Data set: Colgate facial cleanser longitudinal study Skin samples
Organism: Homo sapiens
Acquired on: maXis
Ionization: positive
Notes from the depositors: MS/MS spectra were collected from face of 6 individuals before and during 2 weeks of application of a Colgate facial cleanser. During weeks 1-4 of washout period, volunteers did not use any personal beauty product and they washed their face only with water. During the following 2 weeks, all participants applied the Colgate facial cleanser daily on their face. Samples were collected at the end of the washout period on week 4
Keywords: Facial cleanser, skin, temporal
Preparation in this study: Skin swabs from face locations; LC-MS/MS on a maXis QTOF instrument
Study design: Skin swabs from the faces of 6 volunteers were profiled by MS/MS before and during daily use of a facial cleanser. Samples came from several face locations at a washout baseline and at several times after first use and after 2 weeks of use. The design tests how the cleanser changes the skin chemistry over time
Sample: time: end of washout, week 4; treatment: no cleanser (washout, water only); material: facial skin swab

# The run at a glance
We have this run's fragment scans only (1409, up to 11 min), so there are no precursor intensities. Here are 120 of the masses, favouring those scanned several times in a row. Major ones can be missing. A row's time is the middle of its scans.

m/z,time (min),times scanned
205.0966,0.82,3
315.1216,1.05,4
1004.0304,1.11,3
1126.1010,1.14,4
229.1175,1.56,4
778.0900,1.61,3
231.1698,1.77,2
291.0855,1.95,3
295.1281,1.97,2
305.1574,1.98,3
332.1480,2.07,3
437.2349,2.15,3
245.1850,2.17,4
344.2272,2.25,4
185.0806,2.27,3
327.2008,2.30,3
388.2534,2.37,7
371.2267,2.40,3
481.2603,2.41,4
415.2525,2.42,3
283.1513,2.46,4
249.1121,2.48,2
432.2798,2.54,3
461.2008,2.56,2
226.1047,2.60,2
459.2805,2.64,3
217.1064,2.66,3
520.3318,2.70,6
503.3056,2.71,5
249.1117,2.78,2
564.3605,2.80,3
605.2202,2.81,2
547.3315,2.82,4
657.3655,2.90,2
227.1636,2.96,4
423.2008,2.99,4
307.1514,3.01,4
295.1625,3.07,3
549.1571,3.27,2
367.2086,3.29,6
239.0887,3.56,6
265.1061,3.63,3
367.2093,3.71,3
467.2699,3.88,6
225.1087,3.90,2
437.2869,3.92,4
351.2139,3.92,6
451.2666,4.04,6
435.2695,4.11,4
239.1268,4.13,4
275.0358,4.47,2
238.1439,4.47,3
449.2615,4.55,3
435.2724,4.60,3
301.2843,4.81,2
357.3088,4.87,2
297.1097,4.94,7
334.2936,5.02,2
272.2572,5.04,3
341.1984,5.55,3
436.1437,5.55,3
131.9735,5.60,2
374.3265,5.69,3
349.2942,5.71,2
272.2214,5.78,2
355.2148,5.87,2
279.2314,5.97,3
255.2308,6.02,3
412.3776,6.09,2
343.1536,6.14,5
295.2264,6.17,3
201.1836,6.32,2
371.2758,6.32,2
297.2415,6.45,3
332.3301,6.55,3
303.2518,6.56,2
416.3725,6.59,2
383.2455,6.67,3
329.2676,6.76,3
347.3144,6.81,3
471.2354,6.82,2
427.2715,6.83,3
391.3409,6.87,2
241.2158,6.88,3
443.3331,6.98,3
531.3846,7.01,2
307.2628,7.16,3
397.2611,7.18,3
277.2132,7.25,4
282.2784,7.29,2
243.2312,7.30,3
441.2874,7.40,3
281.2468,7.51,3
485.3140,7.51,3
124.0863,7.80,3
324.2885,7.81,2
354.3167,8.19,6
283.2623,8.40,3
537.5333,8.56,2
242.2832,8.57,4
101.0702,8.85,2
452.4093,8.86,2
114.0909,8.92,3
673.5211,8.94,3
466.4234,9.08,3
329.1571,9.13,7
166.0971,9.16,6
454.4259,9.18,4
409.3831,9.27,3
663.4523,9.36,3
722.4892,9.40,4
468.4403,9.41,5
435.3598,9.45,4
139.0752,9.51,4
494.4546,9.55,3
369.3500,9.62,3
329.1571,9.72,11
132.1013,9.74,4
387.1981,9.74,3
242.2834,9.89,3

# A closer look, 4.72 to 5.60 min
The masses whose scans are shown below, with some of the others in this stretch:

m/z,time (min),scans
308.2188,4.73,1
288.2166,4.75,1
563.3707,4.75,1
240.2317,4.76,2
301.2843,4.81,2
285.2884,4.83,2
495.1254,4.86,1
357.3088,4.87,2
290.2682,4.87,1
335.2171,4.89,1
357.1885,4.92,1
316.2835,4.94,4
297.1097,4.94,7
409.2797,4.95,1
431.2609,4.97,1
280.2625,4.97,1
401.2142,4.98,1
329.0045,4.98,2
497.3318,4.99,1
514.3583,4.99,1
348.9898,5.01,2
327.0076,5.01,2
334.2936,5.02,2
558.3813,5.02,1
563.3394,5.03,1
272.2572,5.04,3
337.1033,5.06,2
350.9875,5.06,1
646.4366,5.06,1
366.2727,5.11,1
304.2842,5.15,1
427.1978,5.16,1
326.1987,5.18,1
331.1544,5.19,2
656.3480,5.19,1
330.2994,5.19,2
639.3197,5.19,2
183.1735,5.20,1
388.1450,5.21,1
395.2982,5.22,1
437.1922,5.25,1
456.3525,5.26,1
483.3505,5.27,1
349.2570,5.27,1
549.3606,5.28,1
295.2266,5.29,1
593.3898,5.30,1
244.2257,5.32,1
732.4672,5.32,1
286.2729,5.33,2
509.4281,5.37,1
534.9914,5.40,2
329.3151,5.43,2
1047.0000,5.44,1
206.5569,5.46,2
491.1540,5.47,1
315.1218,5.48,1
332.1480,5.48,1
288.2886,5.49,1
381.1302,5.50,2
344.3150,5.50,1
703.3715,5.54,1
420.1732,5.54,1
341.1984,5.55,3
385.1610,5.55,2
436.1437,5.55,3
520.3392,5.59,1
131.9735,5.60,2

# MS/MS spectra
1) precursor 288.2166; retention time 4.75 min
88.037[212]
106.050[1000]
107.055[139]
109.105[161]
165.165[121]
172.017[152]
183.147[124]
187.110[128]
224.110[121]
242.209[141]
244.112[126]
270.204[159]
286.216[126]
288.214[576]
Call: Ion formula C15H30NO4+; adduct and structure open. Likely class: Carboxylic acids and derivatives.
Peak assignments: m/z 288.214 C15H30NO4+ precursor; m/z 270.204 C15H28NO3+ (H2O lost); m/z 242.209 C14H28NO2+ (CH2O2 lost); m/z 165.165 C12H21+; m/z 106.050 C3H8NO3+

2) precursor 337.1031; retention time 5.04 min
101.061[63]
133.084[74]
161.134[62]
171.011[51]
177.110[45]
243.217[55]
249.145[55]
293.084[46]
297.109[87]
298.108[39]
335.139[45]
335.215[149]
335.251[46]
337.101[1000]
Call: Ion formula probably C18H18NaO5+. This ion alone may not settle the call.

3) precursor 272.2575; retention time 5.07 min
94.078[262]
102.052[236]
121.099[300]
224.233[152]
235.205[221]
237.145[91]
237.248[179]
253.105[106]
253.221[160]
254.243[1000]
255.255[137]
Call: Ion formula probably C16H34NO2+.

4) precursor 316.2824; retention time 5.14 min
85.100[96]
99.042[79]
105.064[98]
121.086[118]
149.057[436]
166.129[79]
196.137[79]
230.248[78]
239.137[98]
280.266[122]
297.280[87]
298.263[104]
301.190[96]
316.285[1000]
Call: Ion formula C18H38NO3+; adduct and structure open. A better scan would help confirm this.

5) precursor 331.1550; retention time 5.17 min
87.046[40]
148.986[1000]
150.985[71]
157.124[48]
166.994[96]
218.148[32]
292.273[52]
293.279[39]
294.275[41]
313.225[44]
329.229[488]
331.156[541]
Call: Ion formula probably C14H28NaO5S+. A better scan would help confirm this. Some main peaks are unassigned, so the spectrum may be mixed.

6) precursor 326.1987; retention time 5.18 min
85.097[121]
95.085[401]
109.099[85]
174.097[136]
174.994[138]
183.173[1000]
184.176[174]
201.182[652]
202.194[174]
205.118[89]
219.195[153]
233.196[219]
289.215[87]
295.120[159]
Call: Ion formula probably C14H32NO5S+. This ion alone may not settle the call.
Peak assignments: m/z 219.195 C12H27O3+; m/z 183.173 C12H23O+; m/z 95.085 C7H11+

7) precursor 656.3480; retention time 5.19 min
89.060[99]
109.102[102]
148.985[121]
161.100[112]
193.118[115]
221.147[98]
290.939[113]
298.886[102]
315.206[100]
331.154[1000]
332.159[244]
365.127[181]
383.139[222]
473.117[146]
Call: Ion formula probably C28H59NNaO10S2+. This ion alone may not settle the call.
Peak assignments: m/z 161.100 C8H17OS+; m/z 109.102 C8H13+; m/z 89.060 C4H9O2+

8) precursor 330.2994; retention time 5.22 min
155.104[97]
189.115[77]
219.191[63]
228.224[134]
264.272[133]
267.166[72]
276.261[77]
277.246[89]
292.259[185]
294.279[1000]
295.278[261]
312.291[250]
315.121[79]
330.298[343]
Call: Likely formula C19H39NO3 ([M+H]+, ion C19H40NO3+).
Peak assignments: m/z 330.298 C19H40NO3+ precursor; m/z 312.291 C19H38NO2+ (H2O lost); m/z 294.279 C19H36NO+ (2 H2O lost)

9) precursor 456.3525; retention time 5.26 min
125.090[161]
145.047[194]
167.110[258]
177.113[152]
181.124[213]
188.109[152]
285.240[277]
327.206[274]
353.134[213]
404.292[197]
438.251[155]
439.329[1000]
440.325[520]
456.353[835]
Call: Not annotated.

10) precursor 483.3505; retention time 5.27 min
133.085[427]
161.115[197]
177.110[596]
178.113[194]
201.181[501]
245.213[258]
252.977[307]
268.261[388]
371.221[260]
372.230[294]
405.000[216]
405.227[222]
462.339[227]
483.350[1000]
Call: Ion formula C24H51O9+; adduct and structure open. A better scan would help confirm this. Some main peaks are unassigned, so the spectrum may be mixed.

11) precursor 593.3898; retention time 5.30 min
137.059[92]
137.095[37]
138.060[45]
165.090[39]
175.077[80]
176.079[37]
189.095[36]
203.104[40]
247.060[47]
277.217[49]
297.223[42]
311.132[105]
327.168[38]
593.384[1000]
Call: Not annotated.

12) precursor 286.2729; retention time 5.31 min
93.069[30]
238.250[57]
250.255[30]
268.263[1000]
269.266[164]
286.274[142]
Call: Likely formula C17H35NO2 ([M+H]+, ion C17H36NO2+). A better scan would help confirm this.
Peak assignments: m/z 286.274 C17H36NO2+ precursor; m/z 268.263 C17H34NO+ (H2O lost)

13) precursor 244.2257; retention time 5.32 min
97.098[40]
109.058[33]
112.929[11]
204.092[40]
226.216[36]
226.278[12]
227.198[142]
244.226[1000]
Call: Ion formula C14H30NO2+; adduct and structure open. A better scan would help confirm this.

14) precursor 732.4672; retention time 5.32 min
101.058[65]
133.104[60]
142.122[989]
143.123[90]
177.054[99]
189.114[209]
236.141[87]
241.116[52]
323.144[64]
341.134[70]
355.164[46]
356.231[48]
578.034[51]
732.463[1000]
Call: Likely Spinosyn A, CCC1CCCC(OC2CCC(N(C)C)C(C)O2)C(C)C(=O)C2=CC3C(C=CC4CC(OC5OC(C)C(OC)C(OC)C5OC)CC43)C2CC(=O)O1 or a close isomer (C41H65NO10, [M+H]+). Likely class: Organooxygen compounds.
Peak assignments: m/z 732.463 C41H66NO10+ precursor; m/z 341.134 C27H17+; m/z 323.144 C24H19O+; m/z 177.054 C10H9O3+; m/z 142.122 C8H16NO+; m/z 101.058 C5H9O2+

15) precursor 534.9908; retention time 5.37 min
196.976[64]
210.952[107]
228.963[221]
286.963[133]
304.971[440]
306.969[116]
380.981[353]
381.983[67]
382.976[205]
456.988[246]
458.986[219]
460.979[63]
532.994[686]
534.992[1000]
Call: Reads as inorganic or metal-containing ion.

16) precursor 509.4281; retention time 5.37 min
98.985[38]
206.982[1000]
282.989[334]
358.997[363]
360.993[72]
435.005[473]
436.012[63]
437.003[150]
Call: Ion formula probably C28H58N2NaO4+. This ion alone may not settle the call. Some main peaks are unassigned, so the spectrum may be mixed.

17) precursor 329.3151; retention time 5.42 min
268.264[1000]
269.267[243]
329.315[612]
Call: Likely formula C19H40N2O2 ([M+H]+, ion C19H41N2O2+). A better scan would help confirm this.
Possible structures for C19H40N2O2 [M+H]+ (probability): 0.42 N,N-dimethyl-3-(tetradecanoylamino)propan-1-amine oxide, CCCCCCCCCCCCCC(=O)NCCC[N+](C)(C)[O-]; 0.58 not listed
Peak assignments: m/z 329.315 C19H41N2O2+ precursor; m/z 268.264 C17H34NO+ (C2H7NO lost)

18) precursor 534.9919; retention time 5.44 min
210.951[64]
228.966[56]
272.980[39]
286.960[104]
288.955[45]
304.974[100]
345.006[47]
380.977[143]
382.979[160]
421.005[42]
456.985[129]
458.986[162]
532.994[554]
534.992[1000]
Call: Reads as inorganic or metal-containing ion.

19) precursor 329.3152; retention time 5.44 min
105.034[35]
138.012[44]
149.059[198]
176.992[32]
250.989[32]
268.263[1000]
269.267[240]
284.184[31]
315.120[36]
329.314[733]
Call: Likely formula C19H40N2O2 ([M+H]+, ion C19H41N2O2+). A better scan would help confirm this.
Possible structures for C19H40N2O2 [M+H]+ (probability): 0.42 N,N-dimethyl-3-(tetradecanoylamino)propan-1-amine oxide, CCCCCCCCCCCCCC(=O)NCCC[N+](C)(C)[O-]; 0.58 not listed
Peak assignments: m/z 329.314 C19H41N2O2+ precursor; m/z 268.263 C17H34NO+ (C2H7NO lost)

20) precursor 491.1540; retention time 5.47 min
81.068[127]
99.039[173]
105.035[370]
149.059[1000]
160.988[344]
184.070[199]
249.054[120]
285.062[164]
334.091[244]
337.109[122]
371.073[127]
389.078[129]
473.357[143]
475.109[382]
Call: Ion formula probably C24H27O11+.

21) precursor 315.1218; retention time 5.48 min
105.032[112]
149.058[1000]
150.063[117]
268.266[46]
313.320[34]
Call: Likely Diethylene glycol dibenzoate, O=C(OCCOCCOC(=O)c1ccccc1)c1ccccc1 (C18H18O5, [M+H]+). A better scan would help confirm this.
Possible structures for C18H18O5 [M+H]+ (probability): 0.87 Diethylene glycol dibenzoate, O=C(OCCOCCOC(=O)c1ccccc1)c1ccccc1; 0.13 not listed
Peak assignments: m/z 149.058 C9H9O2+ (piece *CCOC(=O)c1ccccc1)

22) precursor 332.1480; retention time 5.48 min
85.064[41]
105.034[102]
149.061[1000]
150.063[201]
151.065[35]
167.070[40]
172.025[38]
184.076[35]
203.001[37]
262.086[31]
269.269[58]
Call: Comes out with scan 21, and together they fit one molecule, C18H18O5, as [M+H]+ there and [M+NH4]+ here. Tentatively Diethylene glycol dibenzoate, O=C(OCCOCCOC(=O)c1ccccc1)c1ccccc1 (C18H18O5, [M+NH4]+).
Possible structures for C18H18O5 [M+NH4]+ (probability): 0.63 Diethylene glycol dibenzoate, O=C(OCCOCCOC(=O)c1ccccc1)c1ccccc1; 0.37 not listed
Peak assignments: m/z 167.070 C9H11O3+; m/z 149.061 C9H9O2+; m/z 105.034 C7H5O+; m/z 85.064 C5H9O+

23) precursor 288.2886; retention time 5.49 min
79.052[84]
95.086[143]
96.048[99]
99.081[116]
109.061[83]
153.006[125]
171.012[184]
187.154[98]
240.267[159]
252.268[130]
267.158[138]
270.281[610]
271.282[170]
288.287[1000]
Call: Likely formula C17H37NO2 ([M+H]+, ion C17H38NO2+).
Peak assignments: m/z 288.287 C17H38NO2+ precursor; m/z 270.281 C17H36NO+ (H2O lost); m/z 252.268 C17H34N+ (2 H2O lost); m/z 240.267 C16H34N+ (CH4O2 lost); m/z 99.081 C6H11O+; m/z 95.086 C7H11+

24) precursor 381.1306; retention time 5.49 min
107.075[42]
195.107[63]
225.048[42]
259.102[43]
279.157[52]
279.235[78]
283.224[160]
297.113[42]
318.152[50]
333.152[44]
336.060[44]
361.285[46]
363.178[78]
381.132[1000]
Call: Ion formula probably C20H22NaO6+. A better scan would help confirm this.

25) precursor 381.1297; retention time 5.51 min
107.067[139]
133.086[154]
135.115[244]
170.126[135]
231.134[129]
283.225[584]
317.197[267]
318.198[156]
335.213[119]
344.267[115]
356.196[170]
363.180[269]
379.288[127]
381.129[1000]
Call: Ion formula probably C20H22NaO6+. Some main peaks are unassigned, so the spectrum may be mixed.

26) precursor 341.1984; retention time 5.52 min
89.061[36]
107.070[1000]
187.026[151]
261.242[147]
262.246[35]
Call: [M+H]+ of C15H32O6S; a weak lead is 2-(2-undecoxyethoxy)ethyl hydrogen sulfate, CCCCCCCCCCCOCCOCCOS(=O)(=O)O or something close to it.
Peak assignments: m/z 261.242 C15H33O3+ (SO3 lost); m/z 187.026 C4H11O6S+; m/z 107.070 C4H11O3+

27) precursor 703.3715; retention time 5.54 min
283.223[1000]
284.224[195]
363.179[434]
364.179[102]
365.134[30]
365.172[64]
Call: Elutes with scan 26, and together they fit one molecule, C15H32O6S, as [M+H]+ there and [2M+Na]+ here. That would make the ion C30H64NaO12S2+.
Peak assignments: m/z 283.223 C15H32NaO3+

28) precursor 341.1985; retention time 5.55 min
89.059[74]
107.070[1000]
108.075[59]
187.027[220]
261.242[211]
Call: [M+H]+ of C15H32O6S; a weak lead is 2-(2-undecoxyethoxy)ethyl hydrogen sulfate, CCCCCCCCCCCOCCOCCOS(=O)(=O)O or something close to it. Likely class: Organic sulfuric acids and derivatives.
Peak assignments: m/z 261.242 C15H33O3+ (SO3 lost); m/z 187.027 C4H11O6S+; m/z 107.070 C4H11O3+; m/z 89.059 C4H9O2+

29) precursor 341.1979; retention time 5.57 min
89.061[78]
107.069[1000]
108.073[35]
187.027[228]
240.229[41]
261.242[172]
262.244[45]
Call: [M+H]+ of C15H32O6S; a weak lead is 2-(2-undecoxyethoxy)ethyl hydrogen sulfate, CCCCCCCCCCCOCCOCCOS(=O)(=O)O or something close to it. Likely class: Organic sulfuric acids and derivatives.
Peak assignments: m/z 261.242 C15H33O3+ (SO3 lost); m/z 187.027 C4H11O6S+; m/z 107.069 C4H11O3+; m/z 89.061 C4H9O2+

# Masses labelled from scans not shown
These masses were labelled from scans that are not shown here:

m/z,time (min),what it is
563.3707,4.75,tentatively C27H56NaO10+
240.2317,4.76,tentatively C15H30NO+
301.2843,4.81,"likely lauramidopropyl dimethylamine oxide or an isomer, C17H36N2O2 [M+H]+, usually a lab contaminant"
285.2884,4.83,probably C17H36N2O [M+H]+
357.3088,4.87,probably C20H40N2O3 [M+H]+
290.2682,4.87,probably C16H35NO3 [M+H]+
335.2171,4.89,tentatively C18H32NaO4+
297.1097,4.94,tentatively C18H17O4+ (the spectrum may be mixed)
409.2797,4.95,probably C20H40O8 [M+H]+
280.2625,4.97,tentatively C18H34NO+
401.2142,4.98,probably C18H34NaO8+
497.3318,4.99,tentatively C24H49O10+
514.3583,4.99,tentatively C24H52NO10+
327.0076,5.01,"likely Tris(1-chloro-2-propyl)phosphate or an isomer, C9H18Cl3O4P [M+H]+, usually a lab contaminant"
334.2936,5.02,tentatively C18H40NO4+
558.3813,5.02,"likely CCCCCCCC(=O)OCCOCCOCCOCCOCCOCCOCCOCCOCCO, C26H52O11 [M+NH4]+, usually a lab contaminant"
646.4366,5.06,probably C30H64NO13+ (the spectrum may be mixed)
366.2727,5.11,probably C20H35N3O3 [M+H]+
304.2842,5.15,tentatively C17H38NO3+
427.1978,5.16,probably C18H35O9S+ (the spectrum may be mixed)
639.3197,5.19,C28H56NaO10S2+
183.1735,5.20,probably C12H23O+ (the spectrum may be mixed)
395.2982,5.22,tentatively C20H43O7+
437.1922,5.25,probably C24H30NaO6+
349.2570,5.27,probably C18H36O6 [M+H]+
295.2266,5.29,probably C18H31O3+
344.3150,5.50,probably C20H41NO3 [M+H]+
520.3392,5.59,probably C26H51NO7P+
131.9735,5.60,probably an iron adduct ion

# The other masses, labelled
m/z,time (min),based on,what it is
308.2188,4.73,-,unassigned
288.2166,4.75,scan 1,C15H30NO4+
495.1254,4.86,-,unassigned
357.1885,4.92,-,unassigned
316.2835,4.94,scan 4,probably C18H38NO3+
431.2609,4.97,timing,probably [M+Na]+ of the molecule that gives 409.2797 (C20H40O8)
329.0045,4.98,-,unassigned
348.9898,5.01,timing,"probably [M+Na]+ of the molecule that gives 327.0076 (likely Tris(1-chloro-2-propyl)phosphate or an isomer), usually a lab contaminant"
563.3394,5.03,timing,"probably [M+Na]+ of the molecule that gives 558.3813 (likely CCCCCCCC(=O)OCCOCCOCCOCCOCCOCCOCCOCCOCCO), usually a lab contaminant"
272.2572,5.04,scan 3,tentatively C16H34NO2+
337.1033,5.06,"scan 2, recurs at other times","tentatively C18H18NaO5+ (perhaps background, or a peak's tail)"
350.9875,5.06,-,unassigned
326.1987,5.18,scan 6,tentatively C14H32NO5S+
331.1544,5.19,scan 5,tentatively C14H28NaO5S+ (the spectrum may be mixed)
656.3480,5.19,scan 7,tentatively C28H59NNaO10S2+
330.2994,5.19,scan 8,probably C19H39NO3 [M+H]+
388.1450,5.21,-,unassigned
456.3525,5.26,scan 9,unassigned
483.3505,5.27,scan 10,probably C24H51O9+ (the spectrum may be mixed)
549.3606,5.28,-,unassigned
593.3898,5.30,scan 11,unassigned
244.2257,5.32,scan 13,probably C14H30NO2+
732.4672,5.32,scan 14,"likely Spinosyn A or an isomer, C41H65NO10 [M+H]+"
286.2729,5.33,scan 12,probably C17H35NO2 [M+H]+
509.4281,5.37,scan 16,tentatively C28H58N2NaO4+ (the spectrum may be mixed)
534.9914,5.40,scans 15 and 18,probably an inorganic or metal-containing ion
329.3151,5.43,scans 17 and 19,probably C19H40N2O2 [M+H]+
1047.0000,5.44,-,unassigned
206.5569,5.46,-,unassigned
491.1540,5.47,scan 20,tentatively C24H27O11+
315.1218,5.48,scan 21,"likely Diethylene glycol dibenzoate, C18H18O5 [M+H]+, usually a lab contaminant"
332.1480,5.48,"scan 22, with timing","probably [M+NH4]+ of the molecule that gives 315.1218 (likely Diethylene glycol dibenzoate), usually a lab contaminant"
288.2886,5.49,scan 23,probably C17H37NO2 [M+H]+
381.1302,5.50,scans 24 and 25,tentatively C20H22NaO6+
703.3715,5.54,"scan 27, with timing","probably [2M+Na]+ of the molecule that gives 341.1984 (tentatively 2-(2-undecoxyethoxy)ethyl hydrogen sulfate or an isomer), usually a lab contaminant"
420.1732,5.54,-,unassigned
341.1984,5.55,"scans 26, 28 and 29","tentatively 2-(2-undecoxyethoxy)ethyl hydrogen sulfate or an isomer, C15H32O6S [M+H]+, usually a lab contaminant"
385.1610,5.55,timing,"probably [M+2Na-H]+ of the molecule that gives 341.1984 (tentatively 2-(2-undecoxyethoxy)ethyl hydrogen sulfate or an isomer), usually a lab contaminant"
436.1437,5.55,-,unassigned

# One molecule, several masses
- At 4.95 min, 2 masses probably come from one molecule, C20H40O8: 409.2797 [M+H]+ and 431.2609 [M+Na]+.
- At 5.01 min, 2 masses probably come from one molecule, likely Tris(1-chloro-2-propyl)phosphate or an isomer (C9H18Cl3O4P), usually a lab contaminant: 327.0076 [M+H]+ and 348.9898 [M+Na]+.
- At 5.02 min, 2 masses probably come from one molecule, likely CCCCCCCC(=O)OCCOCCOCCOCCOCCOCCOCCOCCOCCO (C26H52O11), usually a lab contaminant: 558.3813 [M+NH4]+ and 563.3394 [M+Na]+.
- At 5.48 min, 2 masses probably come from one molecule, likely Diethylene glycol dibenzoate (C18H18O5), usually a lab contaminant: 315.1218 [M+H]+ and 332.1480 [M+NH4]+.
- At 5.55 min, 3 masses probably come from one molecule, tentatively 2-(2-undecoxyethoxy)ethyl hydrogen sulfate or an isomer (C15H32O6S), usually a lab contaminant: 341.1984 [M+H]+, 385.1610 [M+2Na-H]+ and 703.3715 [2M+Na]+.